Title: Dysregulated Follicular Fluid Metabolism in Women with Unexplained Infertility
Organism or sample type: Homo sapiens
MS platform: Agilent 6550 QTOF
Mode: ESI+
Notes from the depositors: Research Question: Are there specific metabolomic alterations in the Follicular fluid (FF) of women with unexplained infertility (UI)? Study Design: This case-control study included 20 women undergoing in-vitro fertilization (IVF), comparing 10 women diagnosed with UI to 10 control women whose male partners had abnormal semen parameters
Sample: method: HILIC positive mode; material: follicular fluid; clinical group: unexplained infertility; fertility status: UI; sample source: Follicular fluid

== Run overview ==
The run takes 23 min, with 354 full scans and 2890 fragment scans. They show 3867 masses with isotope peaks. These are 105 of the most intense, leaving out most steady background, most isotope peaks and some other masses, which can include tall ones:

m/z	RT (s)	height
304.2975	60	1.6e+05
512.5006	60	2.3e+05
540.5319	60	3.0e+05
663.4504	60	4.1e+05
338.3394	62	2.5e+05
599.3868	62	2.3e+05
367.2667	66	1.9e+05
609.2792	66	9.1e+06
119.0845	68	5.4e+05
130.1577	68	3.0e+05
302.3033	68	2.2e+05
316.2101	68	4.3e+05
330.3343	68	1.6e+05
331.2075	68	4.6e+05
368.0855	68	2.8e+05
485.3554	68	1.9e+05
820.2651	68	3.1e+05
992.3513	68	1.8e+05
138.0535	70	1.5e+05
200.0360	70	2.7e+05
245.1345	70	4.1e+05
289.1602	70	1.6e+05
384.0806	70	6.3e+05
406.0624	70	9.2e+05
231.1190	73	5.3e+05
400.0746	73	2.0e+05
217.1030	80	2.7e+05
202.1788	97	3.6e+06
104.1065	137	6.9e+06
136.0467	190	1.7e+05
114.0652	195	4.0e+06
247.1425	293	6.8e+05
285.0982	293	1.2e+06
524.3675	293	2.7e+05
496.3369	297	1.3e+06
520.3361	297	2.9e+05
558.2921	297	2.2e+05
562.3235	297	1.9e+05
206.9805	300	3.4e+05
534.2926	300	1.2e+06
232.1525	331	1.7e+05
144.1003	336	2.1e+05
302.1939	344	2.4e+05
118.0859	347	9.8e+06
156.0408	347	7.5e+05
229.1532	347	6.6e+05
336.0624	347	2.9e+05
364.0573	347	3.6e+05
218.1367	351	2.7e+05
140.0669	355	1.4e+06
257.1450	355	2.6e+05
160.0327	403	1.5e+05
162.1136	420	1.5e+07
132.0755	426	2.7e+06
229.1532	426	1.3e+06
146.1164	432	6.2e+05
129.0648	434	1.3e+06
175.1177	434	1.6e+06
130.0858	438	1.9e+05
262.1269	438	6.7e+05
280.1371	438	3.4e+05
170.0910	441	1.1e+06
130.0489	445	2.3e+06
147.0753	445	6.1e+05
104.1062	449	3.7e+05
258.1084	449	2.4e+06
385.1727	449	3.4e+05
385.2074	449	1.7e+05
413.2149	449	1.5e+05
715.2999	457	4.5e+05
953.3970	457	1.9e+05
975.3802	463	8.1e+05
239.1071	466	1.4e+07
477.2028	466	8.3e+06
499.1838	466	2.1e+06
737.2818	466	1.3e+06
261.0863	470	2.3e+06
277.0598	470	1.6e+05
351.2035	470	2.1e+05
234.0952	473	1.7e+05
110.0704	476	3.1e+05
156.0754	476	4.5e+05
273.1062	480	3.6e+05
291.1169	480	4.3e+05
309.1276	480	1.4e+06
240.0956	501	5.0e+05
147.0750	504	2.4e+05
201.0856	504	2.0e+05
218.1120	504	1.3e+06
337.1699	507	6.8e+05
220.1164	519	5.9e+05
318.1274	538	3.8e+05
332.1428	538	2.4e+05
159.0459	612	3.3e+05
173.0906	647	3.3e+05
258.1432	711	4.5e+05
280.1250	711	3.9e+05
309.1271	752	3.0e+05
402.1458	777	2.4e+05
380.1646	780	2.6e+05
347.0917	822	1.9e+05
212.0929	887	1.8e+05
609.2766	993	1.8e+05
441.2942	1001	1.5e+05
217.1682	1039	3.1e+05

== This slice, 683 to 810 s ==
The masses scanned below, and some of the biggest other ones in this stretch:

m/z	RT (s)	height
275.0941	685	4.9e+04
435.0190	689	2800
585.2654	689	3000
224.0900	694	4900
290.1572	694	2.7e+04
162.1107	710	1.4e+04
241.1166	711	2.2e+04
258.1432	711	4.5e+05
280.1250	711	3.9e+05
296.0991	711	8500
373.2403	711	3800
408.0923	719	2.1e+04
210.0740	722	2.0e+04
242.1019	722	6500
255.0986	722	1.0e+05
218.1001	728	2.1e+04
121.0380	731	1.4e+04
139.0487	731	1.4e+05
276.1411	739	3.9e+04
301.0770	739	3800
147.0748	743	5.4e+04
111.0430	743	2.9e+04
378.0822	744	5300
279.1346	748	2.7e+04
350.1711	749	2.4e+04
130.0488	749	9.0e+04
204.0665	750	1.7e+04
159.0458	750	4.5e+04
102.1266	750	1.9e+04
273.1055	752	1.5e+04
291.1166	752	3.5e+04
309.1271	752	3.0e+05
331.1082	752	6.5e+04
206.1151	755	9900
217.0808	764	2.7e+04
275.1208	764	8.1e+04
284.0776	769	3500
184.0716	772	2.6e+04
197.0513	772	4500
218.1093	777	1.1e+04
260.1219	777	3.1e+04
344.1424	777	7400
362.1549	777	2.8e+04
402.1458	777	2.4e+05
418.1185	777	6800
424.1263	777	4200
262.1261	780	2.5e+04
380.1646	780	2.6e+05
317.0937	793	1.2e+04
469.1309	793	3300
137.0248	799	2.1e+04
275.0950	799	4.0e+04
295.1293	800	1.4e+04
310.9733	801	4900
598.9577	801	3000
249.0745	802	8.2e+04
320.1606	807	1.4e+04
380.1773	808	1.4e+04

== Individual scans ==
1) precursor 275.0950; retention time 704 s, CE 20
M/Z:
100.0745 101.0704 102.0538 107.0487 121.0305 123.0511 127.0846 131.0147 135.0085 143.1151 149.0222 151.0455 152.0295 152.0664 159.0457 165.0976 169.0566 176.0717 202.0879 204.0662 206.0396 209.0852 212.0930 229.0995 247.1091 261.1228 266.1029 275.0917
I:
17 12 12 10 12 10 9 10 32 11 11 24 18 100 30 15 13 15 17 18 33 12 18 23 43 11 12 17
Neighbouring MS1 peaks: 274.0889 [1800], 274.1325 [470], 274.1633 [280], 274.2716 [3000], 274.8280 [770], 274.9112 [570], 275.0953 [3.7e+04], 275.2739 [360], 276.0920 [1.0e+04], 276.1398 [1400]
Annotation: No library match. Formula: undetermined. Low-mass fragments fit 107.0487 C7H7O+.

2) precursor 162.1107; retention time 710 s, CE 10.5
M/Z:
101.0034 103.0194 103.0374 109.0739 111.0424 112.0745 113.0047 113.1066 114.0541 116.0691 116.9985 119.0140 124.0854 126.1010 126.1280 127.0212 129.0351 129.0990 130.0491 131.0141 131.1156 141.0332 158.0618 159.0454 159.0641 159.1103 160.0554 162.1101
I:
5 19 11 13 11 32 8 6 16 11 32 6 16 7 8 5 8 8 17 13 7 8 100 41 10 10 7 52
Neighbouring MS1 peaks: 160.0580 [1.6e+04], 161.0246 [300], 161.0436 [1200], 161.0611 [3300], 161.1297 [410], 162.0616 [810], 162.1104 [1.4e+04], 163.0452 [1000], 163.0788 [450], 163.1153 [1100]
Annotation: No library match. Formula: undetermined. Losses from the precursor: C2H6O to 116.0691, C3H9N to 103.0374. Low-mass fragments fit 116.0691 C5H10NO2+, 113.1066 C6H13N2+, 103.0374 C4H7O3+.

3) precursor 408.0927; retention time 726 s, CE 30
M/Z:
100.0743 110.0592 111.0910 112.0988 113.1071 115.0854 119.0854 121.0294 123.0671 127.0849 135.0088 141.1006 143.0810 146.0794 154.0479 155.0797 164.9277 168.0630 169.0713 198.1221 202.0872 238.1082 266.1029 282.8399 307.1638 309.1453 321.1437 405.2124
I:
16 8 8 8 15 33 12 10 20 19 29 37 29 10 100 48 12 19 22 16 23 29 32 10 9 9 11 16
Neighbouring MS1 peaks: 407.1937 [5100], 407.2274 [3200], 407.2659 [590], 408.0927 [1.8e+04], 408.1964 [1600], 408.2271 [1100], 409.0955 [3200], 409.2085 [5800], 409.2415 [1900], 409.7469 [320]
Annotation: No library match. Formula: undetermined. Low-mass fragments fit 146.0794 C6H12NO3+, 119.0854 C9H11+, 115.0854 C5H11N2O+, 113.1071 C6H13N2+, 111.0910 C6H11N2+.

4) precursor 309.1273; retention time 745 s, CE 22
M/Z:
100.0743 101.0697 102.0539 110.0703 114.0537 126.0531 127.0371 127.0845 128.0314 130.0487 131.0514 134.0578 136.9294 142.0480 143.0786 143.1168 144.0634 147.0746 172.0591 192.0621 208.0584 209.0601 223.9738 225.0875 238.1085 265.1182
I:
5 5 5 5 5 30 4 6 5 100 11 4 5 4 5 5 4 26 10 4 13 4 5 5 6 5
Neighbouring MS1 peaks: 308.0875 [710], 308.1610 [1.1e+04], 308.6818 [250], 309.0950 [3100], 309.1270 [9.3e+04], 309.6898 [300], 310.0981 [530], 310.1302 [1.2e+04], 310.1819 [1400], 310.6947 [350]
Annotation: C11H21N2O8+; most likely C11H20N2O8 as [M+H]+. No structure assigned.
Fragment ions:
- 208.0584 = C10H10NO4+
- 172.0591 = C7H10NO4+ (loss of C4H11NO4)
- 147.0746 = C5H11N2O3+ (loss of C6H10O5)
- 144.0634 = C6H10NO3+ (loss of C5H11NO5)
- 143.1168 = C7H15N2O+ (loss of C4H6O7)
- 142.0480 = C6H8NO3+ (loss of C5H13NO5)
- 130.0487 = C5H8NO3+ (loss of C6H13NO5)
- 127.0371 = C6H7O3+ (loss of C5H14N2O5)
- 126.0531 = C6H8NO2+ (loss of C5H13NO6)
- 114.0537 = C5H8NO2+ (loss of C6H13NO6)
- 102.0539 = C4H8NO2+
- 101.0697 = C4H9N2O+
- 100.0743 = C5H10NO+
Chance of each structure for C11H20N2O8 [M+H]+:
- 18% NC(=O)CCC(NC1OC(CO)C(O)C(O)C1O)C(=O)O
- 3% NC(=O)CCC(NC(C=O)C(O)C(O)C(O)CO)C(=O)O (in silico)
- 79% something else

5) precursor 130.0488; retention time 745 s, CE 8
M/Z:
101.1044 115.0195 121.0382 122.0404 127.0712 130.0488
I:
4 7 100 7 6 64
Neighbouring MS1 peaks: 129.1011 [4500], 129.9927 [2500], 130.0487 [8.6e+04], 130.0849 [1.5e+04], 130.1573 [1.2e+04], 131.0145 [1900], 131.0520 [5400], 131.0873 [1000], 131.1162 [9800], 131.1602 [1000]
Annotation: Ion formula probably C5H8NO3+. A better scan would help confirm this.

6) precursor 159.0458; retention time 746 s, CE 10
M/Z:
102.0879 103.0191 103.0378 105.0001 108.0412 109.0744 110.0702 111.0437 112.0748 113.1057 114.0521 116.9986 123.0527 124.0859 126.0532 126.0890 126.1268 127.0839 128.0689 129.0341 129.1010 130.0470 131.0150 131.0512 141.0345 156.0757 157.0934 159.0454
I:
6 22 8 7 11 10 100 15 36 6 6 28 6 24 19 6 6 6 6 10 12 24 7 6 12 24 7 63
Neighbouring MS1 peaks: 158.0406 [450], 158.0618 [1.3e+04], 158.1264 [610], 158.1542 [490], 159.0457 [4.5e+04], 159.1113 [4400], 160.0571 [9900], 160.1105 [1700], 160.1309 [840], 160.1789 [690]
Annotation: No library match. Formula: undetermined. Losses from the precursor: H2O to 141.0345, C3H6 to 116.9986, CH4S to 111.0437. Low-mass fragments fit 111.0437 C6H7O2+, 110.0702 C5H8N3+.

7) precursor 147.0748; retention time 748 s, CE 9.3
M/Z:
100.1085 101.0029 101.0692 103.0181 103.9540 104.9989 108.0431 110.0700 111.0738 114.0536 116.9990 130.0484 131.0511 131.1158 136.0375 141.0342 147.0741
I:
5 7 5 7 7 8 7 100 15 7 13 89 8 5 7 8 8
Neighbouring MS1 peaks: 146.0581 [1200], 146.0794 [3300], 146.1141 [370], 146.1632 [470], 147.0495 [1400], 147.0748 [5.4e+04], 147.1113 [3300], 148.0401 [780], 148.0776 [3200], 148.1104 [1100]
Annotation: Ion formula probably C5H11N2O3+. This spectrum alone may not be enough to confirm it.

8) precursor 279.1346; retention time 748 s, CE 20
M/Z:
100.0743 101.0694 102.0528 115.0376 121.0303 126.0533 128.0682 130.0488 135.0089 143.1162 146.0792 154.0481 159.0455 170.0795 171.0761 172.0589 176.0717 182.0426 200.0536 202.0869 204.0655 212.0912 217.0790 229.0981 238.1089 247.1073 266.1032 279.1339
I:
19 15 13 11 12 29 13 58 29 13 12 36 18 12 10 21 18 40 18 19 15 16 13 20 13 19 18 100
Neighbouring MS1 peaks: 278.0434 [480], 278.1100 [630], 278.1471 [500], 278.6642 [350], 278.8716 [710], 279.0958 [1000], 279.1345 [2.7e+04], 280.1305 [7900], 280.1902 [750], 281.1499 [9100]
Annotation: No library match. Formula: undetermined. Losses from the precursor: CH4O to 247.1073. Low-mass fragments fit 146.0792 C6H12NO3+, 130.0488 C5H8NO3+, 115.0376 C5H7O3+, 101.0694 C4H9N2O+.

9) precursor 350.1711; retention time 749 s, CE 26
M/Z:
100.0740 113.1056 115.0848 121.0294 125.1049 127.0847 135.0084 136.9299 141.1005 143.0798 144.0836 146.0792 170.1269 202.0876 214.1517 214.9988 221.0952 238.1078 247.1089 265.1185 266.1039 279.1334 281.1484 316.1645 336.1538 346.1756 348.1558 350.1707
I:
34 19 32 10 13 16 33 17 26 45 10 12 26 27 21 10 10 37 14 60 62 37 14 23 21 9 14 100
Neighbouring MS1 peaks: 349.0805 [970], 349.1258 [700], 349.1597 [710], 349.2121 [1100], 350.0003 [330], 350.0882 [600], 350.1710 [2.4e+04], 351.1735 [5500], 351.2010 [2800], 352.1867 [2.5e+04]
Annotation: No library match. Ranked ion formulas (unconfirmed): C14H28N3O5S+, score 0.10. Low-mass fragments fit 170.1269 C8H16N3O+, 146.0792 C6H12NO3+, 143.0798 C6H11N2O2+, 115.0848 C5H11N2O+, 113.1056 C6H13N2+.

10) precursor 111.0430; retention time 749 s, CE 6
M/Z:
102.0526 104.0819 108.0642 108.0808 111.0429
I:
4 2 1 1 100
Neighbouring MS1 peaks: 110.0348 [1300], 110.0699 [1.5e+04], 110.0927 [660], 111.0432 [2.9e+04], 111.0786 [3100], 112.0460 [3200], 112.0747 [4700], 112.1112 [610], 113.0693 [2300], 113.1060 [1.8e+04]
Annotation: Ion formula probably C6H7O2+.

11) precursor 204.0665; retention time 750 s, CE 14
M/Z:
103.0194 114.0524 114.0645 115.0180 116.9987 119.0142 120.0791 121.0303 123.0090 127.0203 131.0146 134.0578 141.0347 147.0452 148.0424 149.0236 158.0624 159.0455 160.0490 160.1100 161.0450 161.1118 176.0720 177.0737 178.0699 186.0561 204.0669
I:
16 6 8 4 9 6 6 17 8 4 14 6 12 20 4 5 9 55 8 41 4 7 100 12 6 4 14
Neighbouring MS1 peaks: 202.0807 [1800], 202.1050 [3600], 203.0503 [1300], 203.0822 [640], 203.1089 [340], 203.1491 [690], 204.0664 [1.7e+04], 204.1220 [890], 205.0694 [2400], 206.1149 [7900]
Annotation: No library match. Formula: undetermined. Losses from the precursor: CO to 176.0720, CH3NO to 159.0455.

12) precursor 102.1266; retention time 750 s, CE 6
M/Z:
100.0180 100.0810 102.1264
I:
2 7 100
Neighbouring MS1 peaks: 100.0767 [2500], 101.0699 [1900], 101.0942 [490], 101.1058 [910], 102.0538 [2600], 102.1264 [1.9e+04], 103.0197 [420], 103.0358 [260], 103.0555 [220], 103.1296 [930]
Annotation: Ion formula probably C6H16N+. May be an in-source fragment.

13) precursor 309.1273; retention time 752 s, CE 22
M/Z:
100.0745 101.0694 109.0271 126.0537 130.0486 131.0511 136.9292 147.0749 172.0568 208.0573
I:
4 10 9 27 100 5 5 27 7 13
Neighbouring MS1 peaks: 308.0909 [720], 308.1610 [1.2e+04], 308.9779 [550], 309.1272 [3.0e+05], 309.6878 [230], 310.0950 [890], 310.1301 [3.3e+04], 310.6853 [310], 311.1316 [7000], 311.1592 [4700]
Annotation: C11H21N2O8+; most likely C11H20N2O8 as [M+H]+. No structure assigned.
Fragment ions:
- 147.0749 = C5H11N2O3+ (loss of C6H10O5)
- 130.0486 = C5H8NO3+ (loss of C6H13NO5)
- 126.0537 = C6H8NO2+ (loss of C5H13NO6)
- 109.0271 = C6H5O2+
- 101.0694 = C4H9N2O+
- 100.0745 = C5H10NO+
Chance of each structure for C11H20N2O8 [M+H]+:
- 18% NC(=O)CCC(NC1OC(CO)C(O)C(O)C1O)C(=O)O
- 3% NC(=O)CCC(NC(C=O)C(O)C(O)C(O)CO)C(=O)O (in silico)
- 79% something else

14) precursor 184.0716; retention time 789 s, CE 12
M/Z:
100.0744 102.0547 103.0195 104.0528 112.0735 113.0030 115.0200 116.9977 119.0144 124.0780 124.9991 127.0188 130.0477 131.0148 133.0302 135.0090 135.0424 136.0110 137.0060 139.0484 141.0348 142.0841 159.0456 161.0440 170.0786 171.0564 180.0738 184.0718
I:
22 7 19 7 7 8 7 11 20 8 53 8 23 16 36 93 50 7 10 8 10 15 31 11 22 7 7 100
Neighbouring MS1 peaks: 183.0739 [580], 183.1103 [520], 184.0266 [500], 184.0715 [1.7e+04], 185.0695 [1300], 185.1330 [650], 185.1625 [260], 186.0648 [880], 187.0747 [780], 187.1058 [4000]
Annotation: The ion is C5H15NO4P+. May be an in-source fragment.

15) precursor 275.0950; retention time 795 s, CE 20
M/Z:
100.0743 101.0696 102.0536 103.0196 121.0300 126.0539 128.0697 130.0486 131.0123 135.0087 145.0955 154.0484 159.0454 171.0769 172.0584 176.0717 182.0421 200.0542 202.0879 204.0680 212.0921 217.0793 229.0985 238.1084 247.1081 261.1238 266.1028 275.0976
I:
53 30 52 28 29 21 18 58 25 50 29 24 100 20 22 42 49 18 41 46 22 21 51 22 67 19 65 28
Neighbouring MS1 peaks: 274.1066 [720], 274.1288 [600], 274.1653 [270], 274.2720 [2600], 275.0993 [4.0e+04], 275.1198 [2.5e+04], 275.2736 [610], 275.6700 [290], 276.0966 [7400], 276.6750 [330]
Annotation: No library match. Formula: undetermined. Low-mass fragments fit 145.0955 C6H13N2O2+.

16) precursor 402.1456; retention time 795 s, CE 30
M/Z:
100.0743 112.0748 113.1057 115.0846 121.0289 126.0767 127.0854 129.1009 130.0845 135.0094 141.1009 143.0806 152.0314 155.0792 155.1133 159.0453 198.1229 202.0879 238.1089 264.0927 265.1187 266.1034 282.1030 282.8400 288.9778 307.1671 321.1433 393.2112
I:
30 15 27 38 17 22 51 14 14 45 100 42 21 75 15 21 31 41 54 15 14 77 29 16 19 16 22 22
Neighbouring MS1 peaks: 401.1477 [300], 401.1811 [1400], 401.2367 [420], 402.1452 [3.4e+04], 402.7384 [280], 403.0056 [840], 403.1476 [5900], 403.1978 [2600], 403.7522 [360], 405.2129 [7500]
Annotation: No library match. Formula: undetermined. Low-mass fragments fit 113.1057 C6H13N2+.

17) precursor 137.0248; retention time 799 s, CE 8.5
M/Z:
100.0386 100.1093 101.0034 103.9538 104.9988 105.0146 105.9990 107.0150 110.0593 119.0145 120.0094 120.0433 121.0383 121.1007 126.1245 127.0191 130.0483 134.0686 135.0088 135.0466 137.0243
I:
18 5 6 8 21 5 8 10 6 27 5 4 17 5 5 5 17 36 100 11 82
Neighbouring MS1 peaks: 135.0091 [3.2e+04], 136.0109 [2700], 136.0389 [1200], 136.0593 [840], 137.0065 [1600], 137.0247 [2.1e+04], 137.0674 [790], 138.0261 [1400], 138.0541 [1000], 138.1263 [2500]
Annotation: Ion formula probably C4H9O3S+. A better scan would help confirm this. Much of the strong signal is not assigned to this ion.

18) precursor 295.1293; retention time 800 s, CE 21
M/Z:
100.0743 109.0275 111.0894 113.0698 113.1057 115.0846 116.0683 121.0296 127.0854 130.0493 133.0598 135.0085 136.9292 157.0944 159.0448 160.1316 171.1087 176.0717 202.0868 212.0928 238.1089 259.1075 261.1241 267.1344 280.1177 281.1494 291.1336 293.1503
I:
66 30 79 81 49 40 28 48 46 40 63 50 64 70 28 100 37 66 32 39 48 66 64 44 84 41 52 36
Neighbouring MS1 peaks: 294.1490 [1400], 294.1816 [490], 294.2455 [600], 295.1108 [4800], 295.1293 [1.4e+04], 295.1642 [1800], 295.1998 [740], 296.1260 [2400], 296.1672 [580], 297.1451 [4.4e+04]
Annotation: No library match. Ranked ion formulas (unconfirmed): C11H23N2O5S+, score 0.14. Losses from the precursor: CO to 267.1344, 2 H2O to 259.1075. Low-mass fragments fit 130.0493 C5H8NO3+, 113.1057 C6H13N2+, 113.0698 C5H9N2O+.

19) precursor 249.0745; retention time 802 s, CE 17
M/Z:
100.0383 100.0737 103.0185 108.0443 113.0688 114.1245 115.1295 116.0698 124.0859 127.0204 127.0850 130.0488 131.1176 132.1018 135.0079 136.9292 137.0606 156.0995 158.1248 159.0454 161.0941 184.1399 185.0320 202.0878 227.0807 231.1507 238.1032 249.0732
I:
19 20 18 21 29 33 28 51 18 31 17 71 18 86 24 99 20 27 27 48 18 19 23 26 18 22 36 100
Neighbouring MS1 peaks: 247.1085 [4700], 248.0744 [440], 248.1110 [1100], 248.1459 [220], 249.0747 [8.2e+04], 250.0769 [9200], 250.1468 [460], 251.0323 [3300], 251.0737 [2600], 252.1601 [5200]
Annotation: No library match. Formula: undetermined. Losses from the precursor: C6H10O4 to 103.0185. Low-mass fragments fit 130.0488 C5H8NO3+, 116.0698 C5H10NO2+, 108.0443 C6H6NO+, 100.0383 C4H6NO2+.

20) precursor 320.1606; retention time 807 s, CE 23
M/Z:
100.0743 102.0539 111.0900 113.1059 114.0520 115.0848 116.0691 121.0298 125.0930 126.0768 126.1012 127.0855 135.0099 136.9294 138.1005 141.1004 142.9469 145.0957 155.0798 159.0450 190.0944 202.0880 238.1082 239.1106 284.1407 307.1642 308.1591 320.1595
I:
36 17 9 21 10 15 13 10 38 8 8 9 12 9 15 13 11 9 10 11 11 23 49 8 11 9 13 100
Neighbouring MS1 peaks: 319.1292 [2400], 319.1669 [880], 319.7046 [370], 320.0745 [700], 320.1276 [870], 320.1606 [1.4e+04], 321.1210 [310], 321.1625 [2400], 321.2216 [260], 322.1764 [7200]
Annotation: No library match. Ranked ion formulas (unconfirmed): C13H26N3O4S+, score 0.54. The first would be C13H25N3O4S as [M+H]+. If C13H26N3O4S+: assigned product ions: 284.1407 C13H22N3O2S+, 238.1082 C9H20NO4S+, 202.0880 C9H16NO2S+, 155.0798 C7H11N2O2+, 145.0957 C6H13N2O2+, 141.1004 C7H13N2O+, 138.1005 C7H12N3+, 135.0099 C4H7O3S+, 127.0855 C6H11N2O+, 126.1012 C6H12N3+, 116.0691 C5H10NO2+, 115.0848 C5H11N2O+, 113.1059 C6H13N2+, 111.0900 C6H11N2+, 102.0539 C4H8NO2+, 100.0743 C5H10NO+. Losses from the precursor: 2 H2O to 284.1407.

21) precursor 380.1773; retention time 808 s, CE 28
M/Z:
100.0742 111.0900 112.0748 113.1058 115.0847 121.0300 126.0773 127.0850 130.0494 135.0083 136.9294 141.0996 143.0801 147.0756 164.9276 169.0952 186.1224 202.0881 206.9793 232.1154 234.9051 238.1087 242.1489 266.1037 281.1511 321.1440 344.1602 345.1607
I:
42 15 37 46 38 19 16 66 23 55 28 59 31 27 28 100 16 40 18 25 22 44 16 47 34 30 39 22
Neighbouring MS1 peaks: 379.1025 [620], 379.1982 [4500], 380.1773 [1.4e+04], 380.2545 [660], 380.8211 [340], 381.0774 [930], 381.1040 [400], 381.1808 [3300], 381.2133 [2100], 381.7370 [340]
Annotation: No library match. Formula: undetermined. Low-mass fragments fit 143.0801 C6H11N2O2+, 130.0494 C5H8NO3+, 113.1058 C6H13N2+, 111.0900 C6H11N2+.

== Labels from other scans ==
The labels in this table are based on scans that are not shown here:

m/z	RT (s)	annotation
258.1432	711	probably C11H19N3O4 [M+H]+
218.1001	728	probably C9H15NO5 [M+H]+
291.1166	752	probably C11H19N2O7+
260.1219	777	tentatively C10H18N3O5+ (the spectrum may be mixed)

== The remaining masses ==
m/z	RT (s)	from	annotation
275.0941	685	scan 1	unknown
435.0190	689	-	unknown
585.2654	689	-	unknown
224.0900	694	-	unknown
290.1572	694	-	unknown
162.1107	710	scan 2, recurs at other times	unknown (perhaps background, or a peak's tail)
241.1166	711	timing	probably [M+H-NH3]+ of the molecule that gives 258.1432 (C11H19N3O4)
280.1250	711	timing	probably [M+Na]+ of the molecule that gives 258.1432 (C11H19N3O4)
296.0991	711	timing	probably [M+K]+ of the molecule that gives 258.1432 (C11H19N3O4)
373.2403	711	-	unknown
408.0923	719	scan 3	unknown
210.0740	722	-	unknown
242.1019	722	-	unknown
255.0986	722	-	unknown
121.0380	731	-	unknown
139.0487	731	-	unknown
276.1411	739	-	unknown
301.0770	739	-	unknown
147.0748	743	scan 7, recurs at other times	tentatively C5H11N2O3+ (perhaps background, or a peak's tail)
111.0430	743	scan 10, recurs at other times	tentatively C6H7O2+ (perhaps background, or a peak's tail)
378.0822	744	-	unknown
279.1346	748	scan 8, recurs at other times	unknown (perhaps background, or a peak's tail)
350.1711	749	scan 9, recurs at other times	unknown (perhaps background, or a peak's tail)
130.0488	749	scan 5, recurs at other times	tentatively C5H8NO3+ (perhaps background, or a peak's tail)
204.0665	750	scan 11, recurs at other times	unknown (perhaps background, or a peak's tail)
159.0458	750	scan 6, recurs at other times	unknown (perhaps background, or a peak's tail)
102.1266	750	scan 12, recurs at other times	tentatively C6H16N+ (perhaps background, or a peak's tail)
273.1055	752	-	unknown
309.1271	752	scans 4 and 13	probably C11H20N2O8 [M+H]+
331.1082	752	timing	probably [M+Na]+ of the molecule that gives 309.1271 (C11H20N2O8)
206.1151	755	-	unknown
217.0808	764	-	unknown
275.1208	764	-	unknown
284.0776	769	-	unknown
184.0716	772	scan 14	probably C5H15NO4P+
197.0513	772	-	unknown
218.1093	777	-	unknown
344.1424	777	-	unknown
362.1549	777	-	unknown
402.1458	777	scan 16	unknown
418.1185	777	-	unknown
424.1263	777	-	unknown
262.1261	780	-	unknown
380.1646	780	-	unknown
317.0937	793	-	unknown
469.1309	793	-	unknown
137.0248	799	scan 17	tentatively C4H9O3S+ (the spectrum may be mixed)
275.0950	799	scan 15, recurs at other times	unknown (perhaps background, or a peak's tail)
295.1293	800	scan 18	unknown
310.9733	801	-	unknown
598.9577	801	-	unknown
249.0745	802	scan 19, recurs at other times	unknown (perhaps background, or a peak's tail)
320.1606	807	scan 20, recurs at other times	unknown (perhaps background, or a peak's tail)
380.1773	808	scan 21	unknown

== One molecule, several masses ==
- At 711 s, 4 masses probably come from one molecule, C11H19N3O4: 258.1432 [M+H]+, 280.1250 [M+Na]+, 296.0991 [M+K]+ and 241.1166 [M+H-NH3]+.
- At 752 s, 2 masses probably come from one molecule, C11H20N2O8: 309.1271 [M+H]+ and 331.1082 [M+Na]+.